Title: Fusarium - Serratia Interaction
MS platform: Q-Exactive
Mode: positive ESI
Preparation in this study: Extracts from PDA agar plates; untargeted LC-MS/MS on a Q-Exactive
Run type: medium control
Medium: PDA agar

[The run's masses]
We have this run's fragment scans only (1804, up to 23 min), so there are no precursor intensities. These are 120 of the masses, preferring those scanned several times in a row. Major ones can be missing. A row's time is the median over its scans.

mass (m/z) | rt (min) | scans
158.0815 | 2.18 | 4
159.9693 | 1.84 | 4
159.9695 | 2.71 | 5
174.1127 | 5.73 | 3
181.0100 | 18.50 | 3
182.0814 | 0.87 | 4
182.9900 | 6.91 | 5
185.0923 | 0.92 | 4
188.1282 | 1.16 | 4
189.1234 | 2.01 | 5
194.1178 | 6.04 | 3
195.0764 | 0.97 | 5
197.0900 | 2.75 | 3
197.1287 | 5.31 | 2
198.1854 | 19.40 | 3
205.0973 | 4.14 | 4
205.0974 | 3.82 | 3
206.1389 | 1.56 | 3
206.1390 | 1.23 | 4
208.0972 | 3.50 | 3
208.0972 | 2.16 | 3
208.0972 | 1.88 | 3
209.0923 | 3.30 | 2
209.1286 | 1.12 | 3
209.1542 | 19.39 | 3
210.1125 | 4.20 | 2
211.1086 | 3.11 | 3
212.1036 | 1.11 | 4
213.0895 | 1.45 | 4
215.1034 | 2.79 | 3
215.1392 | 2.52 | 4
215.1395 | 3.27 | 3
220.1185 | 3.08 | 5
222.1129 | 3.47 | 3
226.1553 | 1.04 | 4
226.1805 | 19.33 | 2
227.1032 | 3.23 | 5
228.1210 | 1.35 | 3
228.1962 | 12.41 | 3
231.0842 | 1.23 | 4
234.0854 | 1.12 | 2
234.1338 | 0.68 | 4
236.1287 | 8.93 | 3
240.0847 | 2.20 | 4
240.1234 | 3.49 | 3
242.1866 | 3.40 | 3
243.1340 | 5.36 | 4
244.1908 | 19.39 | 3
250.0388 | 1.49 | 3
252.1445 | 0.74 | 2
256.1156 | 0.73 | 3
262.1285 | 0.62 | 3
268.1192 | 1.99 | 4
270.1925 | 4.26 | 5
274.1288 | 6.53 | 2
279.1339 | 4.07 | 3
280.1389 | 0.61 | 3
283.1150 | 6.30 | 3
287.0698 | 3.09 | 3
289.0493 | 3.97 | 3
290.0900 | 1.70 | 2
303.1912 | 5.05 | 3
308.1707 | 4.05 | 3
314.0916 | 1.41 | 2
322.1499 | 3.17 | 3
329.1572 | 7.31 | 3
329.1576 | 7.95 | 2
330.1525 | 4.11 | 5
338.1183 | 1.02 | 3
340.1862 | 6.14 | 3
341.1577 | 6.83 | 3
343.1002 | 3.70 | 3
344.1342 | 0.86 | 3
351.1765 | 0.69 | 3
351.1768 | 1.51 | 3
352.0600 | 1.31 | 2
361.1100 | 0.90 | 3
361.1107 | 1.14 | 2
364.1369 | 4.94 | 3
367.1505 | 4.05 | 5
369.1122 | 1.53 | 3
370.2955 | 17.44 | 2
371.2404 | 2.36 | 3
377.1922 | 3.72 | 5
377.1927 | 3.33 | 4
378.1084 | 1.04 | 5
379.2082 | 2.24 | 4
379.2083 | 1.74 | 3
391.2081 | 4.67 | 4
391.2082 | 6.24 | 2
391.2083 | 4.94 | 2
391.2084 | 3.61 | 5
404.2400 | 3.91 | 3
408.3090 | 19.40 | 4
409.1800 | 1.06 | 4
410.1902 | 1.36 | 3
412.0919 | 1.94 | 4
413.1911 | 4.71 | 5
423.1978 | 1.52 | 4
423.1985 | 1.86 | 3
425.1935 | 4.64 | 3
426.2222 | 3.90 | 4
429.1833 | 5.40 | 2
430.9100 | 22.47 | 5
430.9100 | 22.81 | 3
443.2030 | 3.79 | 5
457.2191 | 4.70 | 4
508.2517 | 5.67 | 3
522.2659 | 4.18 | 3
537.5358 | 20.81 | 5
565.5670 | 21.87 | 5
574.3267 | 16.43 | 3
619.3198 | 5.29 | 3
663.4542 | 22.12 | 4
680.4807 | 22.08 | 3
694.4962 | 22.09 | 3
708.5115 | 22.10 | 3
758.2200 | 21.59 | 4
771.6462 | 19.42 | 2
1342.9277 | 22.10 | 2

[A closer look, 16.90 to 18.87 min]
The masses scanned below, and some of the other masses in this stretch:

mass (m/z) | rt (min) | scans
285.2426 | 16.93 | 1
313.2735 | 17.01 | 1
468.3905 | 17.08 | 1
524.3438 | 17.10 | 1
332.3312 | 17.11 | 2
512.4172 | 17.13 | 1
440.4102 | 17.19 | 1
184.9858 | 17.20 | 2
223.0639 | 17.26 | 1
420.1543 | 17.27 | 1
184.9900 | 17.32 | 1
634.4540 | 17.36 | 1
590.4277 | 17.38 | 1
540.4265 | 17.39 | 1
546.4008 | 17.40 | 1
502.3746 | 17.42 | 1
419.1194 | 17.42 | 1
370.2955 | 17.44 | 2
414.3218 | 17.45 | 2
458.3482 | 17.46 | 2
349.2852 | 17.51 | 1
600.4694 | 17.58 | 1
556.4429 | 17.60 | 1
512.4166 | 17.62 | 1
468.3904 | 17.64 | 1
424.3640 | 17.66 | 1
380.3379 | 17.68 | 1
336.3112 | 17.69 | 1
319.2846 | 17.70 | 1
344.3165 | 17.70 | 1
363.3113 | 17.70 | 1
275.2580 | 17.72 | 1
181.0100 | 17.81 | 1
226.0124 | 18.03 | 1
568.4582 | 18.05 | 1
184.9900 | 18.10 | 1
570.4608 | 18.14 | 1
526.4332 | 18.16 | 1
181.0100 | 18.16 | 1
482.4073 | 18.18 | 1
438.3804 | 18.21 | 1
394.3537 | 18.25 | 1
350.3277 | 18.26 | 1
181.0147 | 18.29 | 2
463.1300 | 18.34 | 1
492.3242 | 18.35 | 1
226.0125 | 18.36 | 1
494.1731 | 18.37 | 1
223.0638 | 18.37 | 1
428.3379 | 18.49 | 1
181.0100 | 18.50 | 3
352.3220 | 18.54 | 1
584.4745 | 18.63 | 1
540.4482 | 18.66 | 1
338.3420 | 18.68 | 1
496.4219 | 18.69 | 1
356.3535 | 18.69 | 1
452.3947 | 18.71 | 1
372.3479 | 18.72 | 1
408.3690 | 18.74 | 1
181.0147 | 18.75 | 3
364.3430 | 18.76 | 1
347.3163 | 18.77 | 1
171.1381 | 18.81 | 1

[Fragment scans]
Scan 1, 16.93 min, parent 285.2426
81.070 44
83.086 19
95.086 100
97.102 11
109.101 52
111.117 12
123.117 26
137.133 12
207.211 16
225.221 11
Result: Fragments: 207.211 C15H27+, 123.117 C9H15+, 109.101 C8H13+, 95.086 C7H11+, 83.086 C6H11+, 81.070 C6H9+. The ion is C17H33O3+. Confidence 0.99.

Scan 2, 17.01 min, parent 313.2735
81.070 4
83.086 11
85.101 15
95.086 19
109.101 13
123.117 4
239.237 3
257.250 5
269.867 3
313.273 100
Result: Peaks explained: 109.101 C8H13+, 95.086 C7H11+, 85.101 C6H13+, 83.086 C6H11+. The ion is C19H37O3+. Confidence 1.00. Class: Glycerolipids.

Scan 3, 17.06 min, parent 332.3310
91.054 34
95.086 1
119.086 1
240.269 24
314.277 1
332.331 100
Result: Peaks explained: 240.269 C16H34N+, 91.054 C7H7+. Benzyl-dimethyl-tetradecylammonium, CCCCCCCCCCCCCC[N+](C)(C)Cc1ccccc1 or a close isomer (C23H42N, [M]+). Confidence 0.98. Class: Benzene and substituted derivatives.

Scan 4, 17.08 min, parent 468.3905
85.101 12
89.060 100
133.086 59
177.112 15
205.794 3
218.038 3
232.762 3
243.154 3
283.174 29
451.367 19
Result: Peaks explained: 283.174 C12H27O7+, 85.101 C6H13+. Ion C24H54NO7+, likely [M+NH4]+ of C24H50O7; structure open. Confidence 0.83.
Candidates for C24H50O7 [M+NH4]+, with the chance of each:
  Hexaethylene glycol monododecyl ether, CCCCCCCCCCCCOCCOCCOCCOCCOCCOCCO, p=21%
  CCCCCCCCCCC(C)OCCOCCOCCOCCOCCOCCO (in silico), p=5%
  none of these, p=74%

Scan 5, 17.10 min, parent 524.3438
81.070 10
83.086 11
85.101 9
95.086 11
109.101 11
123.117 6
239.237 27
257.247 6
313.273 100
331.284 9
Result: Assigned ions: 313.273 C19H37O3+, 239.237 C16H31O+, 109.101 C8H13+, 95.086 C7H11+, 83.086 C6H11+, 81.070 C6H9+. Ion C25H50NO10+, likely [M+NH4]+ of C25H46O10; structure open. Confidence 0.98. Class: Fatty Acyls.
Candidates for C25H46O10 [M+NH4]+, with the chance of each:
  CCCCCCCCCCCCCCCC(=O)OCC(O)COC1OC(C(=O)O)C(O)C(O)C1O (in silico), p=15%
  CCCCCCCCCCCCCCCC(=O)OCC(CO)OC1OC(C(=O)O)C(O)C(O)C1O (in silico), p=5%
  none of these, p=80%

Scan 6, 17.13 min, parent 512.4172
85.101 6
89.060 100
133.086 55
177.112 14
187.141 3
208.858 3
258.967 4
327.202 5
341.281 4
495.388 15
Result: Assigned product ions: 495.388 C26H55O8+, 177.112 C8H17O4+, 133.086 C6H13O3+, 89.060 C4H9O2+. Ion C26H58NO8+, likely [M+NH4]+ of C26H54O8; structure open. Confidence 0.97. Class: Organooxygen compounds.

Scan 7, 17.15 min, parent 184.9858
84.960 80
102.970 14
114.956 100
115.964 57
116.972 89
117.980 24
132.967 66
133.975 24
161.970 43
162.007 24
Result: Reads as inorganic or metal-containing ion. Confidence 0.80.

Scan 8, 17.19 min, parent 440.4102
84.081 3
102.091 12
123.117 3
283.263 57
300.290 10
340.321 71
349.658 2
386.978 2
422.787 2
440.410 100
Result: Assigned product ions: 340.321 C21H42NO2+, 283.263 C18H35O2+, 102.091 C5H12NO+. Ion C27H54NO3+, likely [M+H]+ of C27H53NO3; structure open. Confidence 0.97.
Candidates for C27H53NO3 [M+H]+, with the chance of each:
  CCCCCCCCCCCCCCCC(=O)OCCN1C(C)(C)CC(O)CC1(C)C (in silico), p=20%
  none of these, p=80%

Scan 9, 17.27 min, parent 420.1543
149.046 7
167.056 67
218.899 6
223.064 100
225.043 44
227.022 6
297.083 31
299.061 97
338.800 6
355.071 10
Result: Reads as siloxane background ion. Confidence 0.95.

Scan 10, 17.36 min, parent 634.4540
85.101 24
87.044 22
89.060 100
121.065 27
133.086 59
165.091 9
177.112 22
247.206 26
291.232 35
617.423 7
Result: Peaks explained: 133.086 C6H13O3+, 89.060 C4H9O2+. C33H60O10, [M+NH4]+: Nonoxynol-9 or an isomer (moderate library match). CCCCCCCCCc1ccc(OCCOCCOCCOCCOCCOCCOCCOCCOCCO)cc1

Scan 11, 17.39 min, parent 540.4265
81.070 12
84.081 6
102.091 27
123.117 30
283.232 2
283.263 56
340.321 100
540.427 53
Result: Assigned ions: 340.321 C21H42NO2+, 283.263 C18H35O2+, 123.117 C9H15+, 102.091 C5H12NO+. The ion is C31H58NO6+. Confidence 0.99. Class: Fatty Acyls.

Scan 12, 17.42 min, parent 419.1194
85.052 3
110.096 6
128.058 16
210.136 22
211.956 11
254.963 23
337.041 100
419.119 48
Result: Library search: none. Candidate ion formulas, none certain: C21H24ClN2O3S+ 0.39. Small ions: 110.096 C7H12N+.

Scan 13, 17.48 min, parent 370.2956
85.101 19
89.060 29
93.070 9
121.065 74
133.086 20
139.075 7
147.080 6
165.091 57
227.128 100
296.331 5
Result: Peaks explained: 227.128 C12H19O4+, 165.091 C10H13O2+, 139.075 C8H11O2+, 121.065 C8H9O+, 93.070 C7H9+, 85.101 C6H13+. Ion C21H40NO4+, likely [M+NH4]+ of C21H36O4; structure open. Confidence 0.99. Class: Phenol ethers.
Candidates for C21H36O4 [M+NH4]+, with the chance of each:
  CCCCCCC(C)(C)c1ccc(OCCOCCOCCO)cc1, p=29%
  none of these, p=71%

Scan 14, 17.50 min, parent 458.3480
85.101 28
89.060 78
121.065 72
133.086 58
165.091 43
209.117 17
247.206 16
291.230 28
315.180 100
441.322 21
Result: Assigned ions: 315.180 C16H27O6+, 165.091 C10H13O2+, 121.065 C8H9O+. Ion C25H48NO6+, likely [M+NH4]+ of C25H44O6; structure open. Confidence 0.99. Class: Benzene and substituted derivatives.
Candidates for C25H44O6 [M+NH4]+, with the chance of each:
  CCCCCCC(C)(C)c1ccc(OCCOCCOCCOCCOCCO)cc1, p=28%
  CCCCCCCCCc1ccc(OCCOCCOCCOCCOCCO)cc1, p=14%
  none of these, p=58%

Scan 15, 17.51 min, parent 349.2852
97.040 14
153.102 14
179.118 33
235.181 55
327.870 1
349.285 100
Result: Tentative composition C21H37N2O2+. Confidence 0.87.

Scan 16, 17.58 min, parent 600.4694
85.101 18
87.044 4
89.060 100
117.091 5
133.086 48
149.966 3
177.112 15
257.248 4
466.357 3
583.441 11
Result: Losses: H3N (ammonia) to 583.441. Tentative: Polidocanol (C30H62O10, [M+NH4]+), CCCCCCCCCCCCOCCOCCOCCOCCOCCOCCOCCOCCOCCO, or a close isomer. Chain, branch and double-bond positions are not determined.

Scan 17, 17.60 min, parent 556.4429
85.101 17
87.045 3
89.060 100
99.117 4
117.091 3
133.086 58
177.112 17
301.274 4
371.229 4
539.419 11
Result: Peaks explained: 371.229 C16H35O9+, 177.112 C8H17O4+, 133.086 C6H13O3+, 89.060 C4H9O2+, 85.101 C6H13+. [M+NH4]+ of C28H58O9; a weak lead is Octaethylene glycol monododecyl ether, CCCCCCCCCCCCOCCOCCOCCOCCOCCOCCOCCOCCO or something close to it. Confidence 0.58. Class: Organooxygen compounds.

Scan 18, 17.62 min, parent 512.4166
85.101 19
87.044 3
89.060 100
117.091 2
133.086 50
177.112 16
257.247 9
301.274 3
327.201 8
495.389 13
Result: Fragment formulas: 177.112 C8H17O4+, 133.086 C6H13O3+, 89.060 C4H9O2+, 85.101 C6H13+. Ion C26H58NO8+, likely [M+NH4]+ of C26H54O8; structure open. Confidence 0.99. Class: Organooxygen compounds.
Candidates for C26H54O8 [M+NH4]+, with the chance of each:
  Dodecylheptaglycol, CCCCCCCCCCCCOCCOCCOCCOCCOCCOCCOCCO, p=62%
  none of these, p=38%

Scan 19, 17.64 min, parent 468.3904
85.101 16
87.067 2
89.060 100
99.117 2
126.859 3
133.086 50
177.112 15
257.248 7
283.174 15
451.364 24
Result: Assigned ions: 451.364 C24H51O7+, 257.248 C16H33O2+, 85.101 C6H13+. Ion C24H54NO7+, likely [M+NH4]+ of C24H50O7; structure open. Confidence 0.82. Class: Organooxygen compounds.
Candidates for C24H50O7 [M+NH4]+, with the chance of each:
  Hexaethylene glycol monododecyl ether, CCCCCCCCCCCCOCCOCCOCCOCCOCCOCCO, p=29%
  CCCCCCCCCCC(C)OCCOCCOCCOCCOCCOCCO (in silico), p=5%
  none of these, p=66%

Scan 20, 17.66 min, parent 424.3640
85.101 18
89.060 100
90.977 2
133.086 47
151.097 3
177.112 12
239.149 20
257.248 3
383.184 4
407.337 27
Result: Fragments: 407.337 C22H47O6+, 239.149 C10H23O6+, 85.101 C6H13+. [M+NH4]+ of C22H46O6; probably Laureth-5, CCCCCCCCCCCCOCCOCCOCCOCCOCCO or a near isomer. Confidence 0.81. Class: Organooxygen compounds.

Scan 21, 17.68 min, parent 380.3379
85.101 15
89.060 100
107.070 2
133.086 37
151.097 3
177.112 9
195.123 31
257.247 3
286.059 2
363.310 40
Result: Assigned ions: 363.310 C20H43O5+, 195.123 C8H19O5+, 85.101 C6H13+. [M+NH4]+ of C20H42O5; probably 3,6,9,12-Tetraoxatetracosan-1-ol, CCCCCCCCCCCCOCCOCCOCCOCCO or a near isomer. Confidence 0.83.

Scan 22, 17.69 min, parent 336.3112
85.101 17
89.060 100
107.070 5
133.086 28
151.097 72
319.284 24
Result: Fragments: 319.284 C18H39O4+, 151.097 C6H15O4+, 107.070 C4H11O3+, 85.101 C6H13+. [M+NH4]+ of C18H38O4; probably Triethylene Glycol Monododecyl Ether, CCCCCCCCCCCCOCCOCCOCCO or a near isomer. Confidence 0.72. Class: Organooxygen compounds.

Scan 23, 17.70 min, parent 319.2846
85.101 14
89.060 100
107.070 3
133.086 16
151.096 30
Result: Elutes with scan 22, and together they fit one molecule, C18H38O4, as [M+NH4]+ there and [M+H]+ here. [M+H]+ of C18H38O4. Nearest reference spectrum Triethylene Glycol Monododecyl Ether, C(CCCCCCCCCC)COCCOCCOCCO; the fit is partial, so an isomer is as likely. Branching and double-bond position are not determined by this spectrum.

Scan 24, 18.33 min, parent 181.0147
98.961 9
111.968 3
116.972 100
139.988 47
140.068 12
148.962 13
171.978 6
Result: Reads as inorganic or metal-containing ion. Confidence 0.80.

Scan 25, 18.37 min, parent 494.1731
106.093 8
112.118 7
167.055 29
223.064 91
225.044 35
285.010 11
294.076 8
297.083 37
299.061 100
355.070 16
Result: Reads as siloxane background ion. Confidence 0.95.

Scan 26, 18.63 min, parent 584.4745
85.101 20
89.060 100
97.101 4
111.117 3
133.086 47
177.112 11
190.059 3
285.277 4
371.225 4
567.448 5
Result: [M+NH4]+ of C30H62O9; a weak lead is CCCCCCCCCCCCCCOCCOCCOCCOCCOCCOCCOCCOCCO or something close to it. Confidence 0.64. Class: Organooxygen compounds.

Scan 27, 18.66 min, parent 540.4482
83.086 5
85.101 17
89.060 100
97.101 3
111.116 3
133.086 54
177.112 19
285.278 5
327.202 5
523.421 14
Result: Assigned product ions: 523.421 C28H59O8+, 327.202 C14H31O8+, 285.278 C18H37O2+, 85.101 C6H13+. [M+NH4]+ of C28H58O8; a weak lead is CCCCCCCCCCCCCCOCCOCCOCCOCCOCCOCCOCCO or something close to it. Confidence 0.58. Class: Organooxygen compounds.

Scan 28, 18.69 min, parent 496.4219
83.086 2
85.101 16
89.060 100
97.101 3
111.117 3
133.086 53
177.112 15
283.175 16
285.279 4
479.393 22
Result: [M+NH4]+ of C26H54O7; a weak lead is 3,6,9,12,15,18-Hexaoxadotriacontan-1-ol, CCCCCCCCCCCCCCOCCOCCOCCOCCOCCOCCO or something close to it. Confidence 0.59. Class: Organooxygen compounds.

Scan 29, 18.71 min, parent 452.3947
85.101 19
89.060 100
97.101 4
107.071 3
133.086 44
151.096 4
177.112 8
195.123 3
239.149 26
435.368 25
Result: Assigned product ions: 435.368 C24H51O6+, 239.149 C10H23O6+, 85.101 C6H13+. [M+NH4]+ of C24H50O6; probably CCCCCCCCCCCCCCOCCOCCOCCOCCOCCO or a near isomer. Confidence 0.74. Class: Organooxygen compounds.

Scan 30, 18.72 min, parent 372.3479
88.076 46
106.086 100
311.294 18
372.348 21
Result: Assigned ions: 311.294 C20H39O2+, 106.086 C4H12NO2+, 88.076 C4H10NO+. [M+H]+ of C22H45NO3; probably N,N-bis(2-hydroxyethyl)octadecanamide, CCCCCCCCCCCCCCCCCC(=O)N(CCO)CCO or a near isomer. Confidence 0.77. Class: Fatty Acyls.

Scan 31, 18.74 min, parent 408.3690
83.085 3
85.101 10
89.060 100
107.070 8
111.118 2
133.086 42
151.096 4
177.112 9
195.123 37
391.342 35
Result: [M+NH4]+ of C22H46O5; a weak lead is 2-[2-[2-(2-tetradecoxyethoxy)ethoxy]ethoxy]ethanol, CCCCCCCCCCCCCCOCCOCCOCCOCCO or something close to it. Confidence 0.68. Class: Organooxygen compounds.

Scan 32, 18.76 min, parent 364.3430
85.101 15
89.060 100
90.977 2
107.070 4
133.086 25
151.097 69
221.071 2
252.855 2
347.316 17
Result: Fragment formulas: 347.316 C20H43O4+, 151.097 C6H15O4+, 85.101 C6H13+. [M+NH4]+ of C20H42O4; a weak lead is 2-[2-(2-tetradecoxyethoxy)ethoxy]ethanol, CCCCCCCCCCCCCCOCCOCCOCCO or something close to it. Confidence 0.61. Class: Organooxygen compounds.

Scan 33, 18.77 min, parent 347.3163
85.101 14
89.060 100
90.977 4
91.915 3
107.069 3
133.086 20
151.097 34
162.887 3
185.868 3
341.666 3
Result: Elutes with scan 32, and together they fit one molecule, C20H42O4, as [M+NH4]+ there and [M+H]+ here. Peaks explained: 151.097 C6H15O4+, 85.101 C6H13+. [M+H]+ of C20H42O4; probably 2-[2-(2-tetradecoxyethoxy)ethoxy]ethanol, CCCCCCCCCCCCCCOCCOCCOCCO or a near isomer. Confidence 0.72. Class: Organooxygen compounds.

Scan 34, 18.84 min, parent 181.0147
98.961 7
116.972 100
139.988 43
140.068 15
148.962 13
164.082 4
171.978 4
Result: Reads as inorganic or metal-containing ion. Confidence 0.80.

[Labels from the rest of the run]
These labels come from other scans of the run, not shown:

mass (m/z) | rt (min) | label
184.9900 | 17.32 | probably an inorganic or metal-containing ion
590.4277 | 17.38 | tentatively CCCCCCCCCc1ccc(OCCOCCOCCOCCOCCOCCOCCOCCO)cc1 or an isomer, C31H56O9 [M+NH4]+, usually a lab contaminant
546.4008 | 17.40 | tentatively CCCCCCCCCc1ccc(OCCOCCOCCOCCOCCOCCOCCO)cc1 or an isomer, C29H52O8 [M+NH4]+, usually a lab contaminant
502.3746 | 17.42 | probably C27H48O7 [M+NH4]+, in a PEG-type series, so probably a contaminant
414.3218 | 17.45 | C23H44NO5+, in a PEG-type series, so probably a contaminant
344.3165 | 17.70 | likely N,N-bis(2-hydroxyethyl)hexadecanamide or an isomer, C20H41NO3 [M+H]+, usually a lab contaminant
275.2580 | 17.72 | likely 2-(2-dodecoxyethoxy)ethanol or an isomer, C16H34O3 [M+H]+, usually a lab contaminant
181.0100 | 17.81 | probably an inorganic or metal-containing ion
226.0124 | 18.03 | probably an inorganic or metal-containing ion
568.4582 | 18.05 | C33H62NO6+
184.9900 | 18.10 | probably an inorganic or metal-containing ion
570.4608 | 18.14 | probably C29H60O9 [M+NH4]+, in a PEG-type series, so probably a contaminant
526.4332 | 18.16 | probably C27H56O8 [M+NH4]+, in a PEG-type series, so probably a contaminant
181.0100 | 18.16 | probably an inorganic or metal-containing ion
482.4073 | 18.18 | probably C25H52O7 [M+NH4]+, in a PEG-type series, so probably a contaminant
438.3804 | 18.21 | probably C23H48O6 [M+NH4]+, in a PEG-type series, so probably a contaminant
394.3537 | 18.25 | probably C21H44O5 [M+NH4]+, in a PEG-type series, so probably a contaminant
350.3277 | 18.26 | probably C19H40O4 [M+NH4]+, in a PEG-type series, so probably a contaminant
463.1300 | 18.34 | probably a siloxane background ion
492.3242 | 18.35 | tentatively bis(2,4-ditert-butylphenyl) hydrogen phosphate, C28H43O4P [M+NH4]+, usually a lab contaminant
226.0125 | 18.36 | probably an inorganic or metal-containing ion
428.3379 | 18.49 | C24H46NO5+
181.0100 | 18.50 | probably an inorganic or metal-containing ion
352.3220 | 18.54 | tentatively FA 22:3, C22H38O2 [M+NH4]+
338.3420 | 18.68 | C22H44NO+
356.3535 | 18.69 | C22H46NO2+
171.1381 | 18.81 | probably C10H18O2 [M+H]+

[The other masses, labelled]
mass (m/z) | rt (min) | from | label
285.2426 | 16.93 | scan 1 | C17H33O3+
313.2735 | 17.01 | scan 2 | C19H37O3+
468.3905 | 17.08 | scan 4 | probably C24H50O7 [M+NH4]+, in a PEG-type series, so probably a contaminant
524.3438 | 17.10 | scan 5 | probably C25H46O10 [M+NH4]+
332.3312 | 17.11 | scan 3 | Benzyl-dimethyl-tetradecylammonium or an isomer, C23H42N [M]+, usually a lab contaminant
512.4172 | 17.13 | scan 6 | probably C26H54O8 [M+NH4]+, in a PEG-type series, so probably a contaminant
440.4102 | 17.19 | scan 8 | probably C27H53NO3 [M+H]+
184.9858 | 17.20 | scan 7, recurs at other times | probably an inorganic or metal-containing ion (perhaps background, or a peak's tail)
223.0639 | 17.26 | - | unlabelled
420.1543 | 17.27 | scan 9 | probably a siloxane background ion
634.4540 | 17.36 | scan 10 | tentatively Nonoxynol-9 or an isomer, C33H60O10 [M+NH4]+, usually a lab contaminant
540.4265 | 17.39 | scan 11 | C31H58NO6+
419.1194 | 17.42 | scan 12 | unlabelled
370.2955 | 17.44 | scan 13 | probably C21H36O4 [M+NH4]+, in a PEG-type series, so probably a contaminant
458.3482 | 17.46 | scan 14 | probably C25H44O6 [M+NH4]+, in a PEG-type series, so probably a contaminant
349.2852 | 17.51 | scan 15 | tentatively C21H37N2O2+
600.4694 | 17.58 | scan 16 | tentatively Polidocanol or an isomer, C30H62O10 [M+NH4]+, usually a lab contaminant
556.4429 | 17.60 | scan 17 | tentatively Octaethylene glycol monododecyl ether or an isomer, C28H58O9 [M+NH4]+, usually a lab contaminant
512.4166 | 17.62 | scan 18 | probably C26H54O8 [M+NH4]+, in a PEG-type series, so probably a contaminant
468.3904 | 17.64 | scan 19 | probably C24H50O7 [M+NH4]+, in a PEG-type series, so probably a contaminant
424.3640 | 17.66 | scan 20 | likely Laureth-5 or an isomer, C22H46O6 [M+NH4]+, usually a lab contaminant
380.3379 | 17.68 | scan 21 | likely 3,6,9,12-Tetraoxatetracosan-1-ol or an isomer, C20H42O5 [M+NH4]+, usually a lab contaminant
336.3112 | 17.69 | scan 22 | likely Triethylene Glycol Monododecyl Ether or an isomer, C18H38O4 [M+NH4]+, usually a lab contaminant
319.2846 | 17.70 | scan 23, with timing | probably [M+H]+ of the molecule that gives 336.3112 (likely Triethylene Glycol Monododecyl Ether or an isomer), usually a lab contaminant
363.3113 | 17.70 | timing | probably [M+H]+ of the molecule that gives 380.3379 (likely 3,6,9,12-Tetraoxatetracosan-1-ol or an isomer), usually a lab contaminant
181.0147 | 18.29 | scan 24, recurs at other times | probably an inorganic or metal-containing ion (perhaps background, or a peak's tail)
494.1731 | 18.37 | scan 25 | probably a siloxane background ion
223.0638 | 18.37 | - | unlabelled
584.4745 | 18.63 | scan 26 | tentatively CCCCCCCCCCCCCCOCCOCCOCCOCCOCCOCCOCCOCCO or an isomer, C30H62O9 [M+NH4]+, usually a lab contaminant
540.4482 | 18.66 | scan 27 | tentatively CCCCCCCCCCCCCCOCCOCCOCCOCCOCCOCCOCCO or an isomer, C28H58O8 [M+NH4]+, usually a lab contaminant
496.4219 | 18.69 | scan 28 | tentatively 3,6,9,12,15,18-Hexaoxadotriacontan-1-ol or an isomer, C26H54O7 [M+NH4]+, usually a lab contaminant
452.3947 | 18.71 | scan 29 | likely CCCCCCCCCCCCCCOCCOCCOCCOCCOCCO or an isomer, C24H50O6 [M+NH4]+, usually a lab contaminant
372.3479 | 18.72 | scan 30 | likely N,N-bis(2-hydroxyethyl)octadecanamide or an isomer, C22H45NO3 [M+H]+, usually a lab contaminant
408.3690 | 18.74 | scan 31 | tentatively 2-[2-[2-(2-tetradecoxyethoxy)ethoxy]ethoxy]ethanol or an isomer, C22H46O5 [M+NH4]+, usually a lab contaminant
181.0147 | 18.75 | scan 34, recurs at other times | probably an inorganic or metal-containing ion (perhaps background, or a peak's tail)
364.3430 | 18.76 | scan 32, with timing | probably [M+NH4]+ of the molecule that gives 347.3163 (likely 2-[2-(2-tetradecoxyethoxy)ethoxy]ethanol or an isomer), usually a lab contaminant
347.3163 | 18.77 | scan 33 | likely 2-[2-(2-tetradecoxyethoxy)ethoxy]ethanol or an isomer, C20H42O4 [M+H]+, usually a lab contaminant

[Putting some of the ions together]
- At 17.68 min, 2 masses probably come from one molecule, likely 3,6,9,12-Tetraoxatetracosan-1-ol or an isomer (C20H42O5), usually a lab contaminant: 380.3379 [M+NH4]+ and 363.3113 [M+H]+.
- At 17.69 min, 2 masses probably come from one molecule, likely Triethylene Glycol Monododecyl Ether or an isomer (C18H38O4), usually a lab contaminant: 336.3112 [M+NH4]+ and 319.2846 [M+H]+.
- At 18.77 min, 2 masses probably come from one molecule, likely 2-[2-(2-tetradecoxyethoxy)ethoxy]ethanol or an isomer (C20H42O4), usually a lab contaminant: 347.3163 [M+H]+ and 364.3430 [M+NH4]+.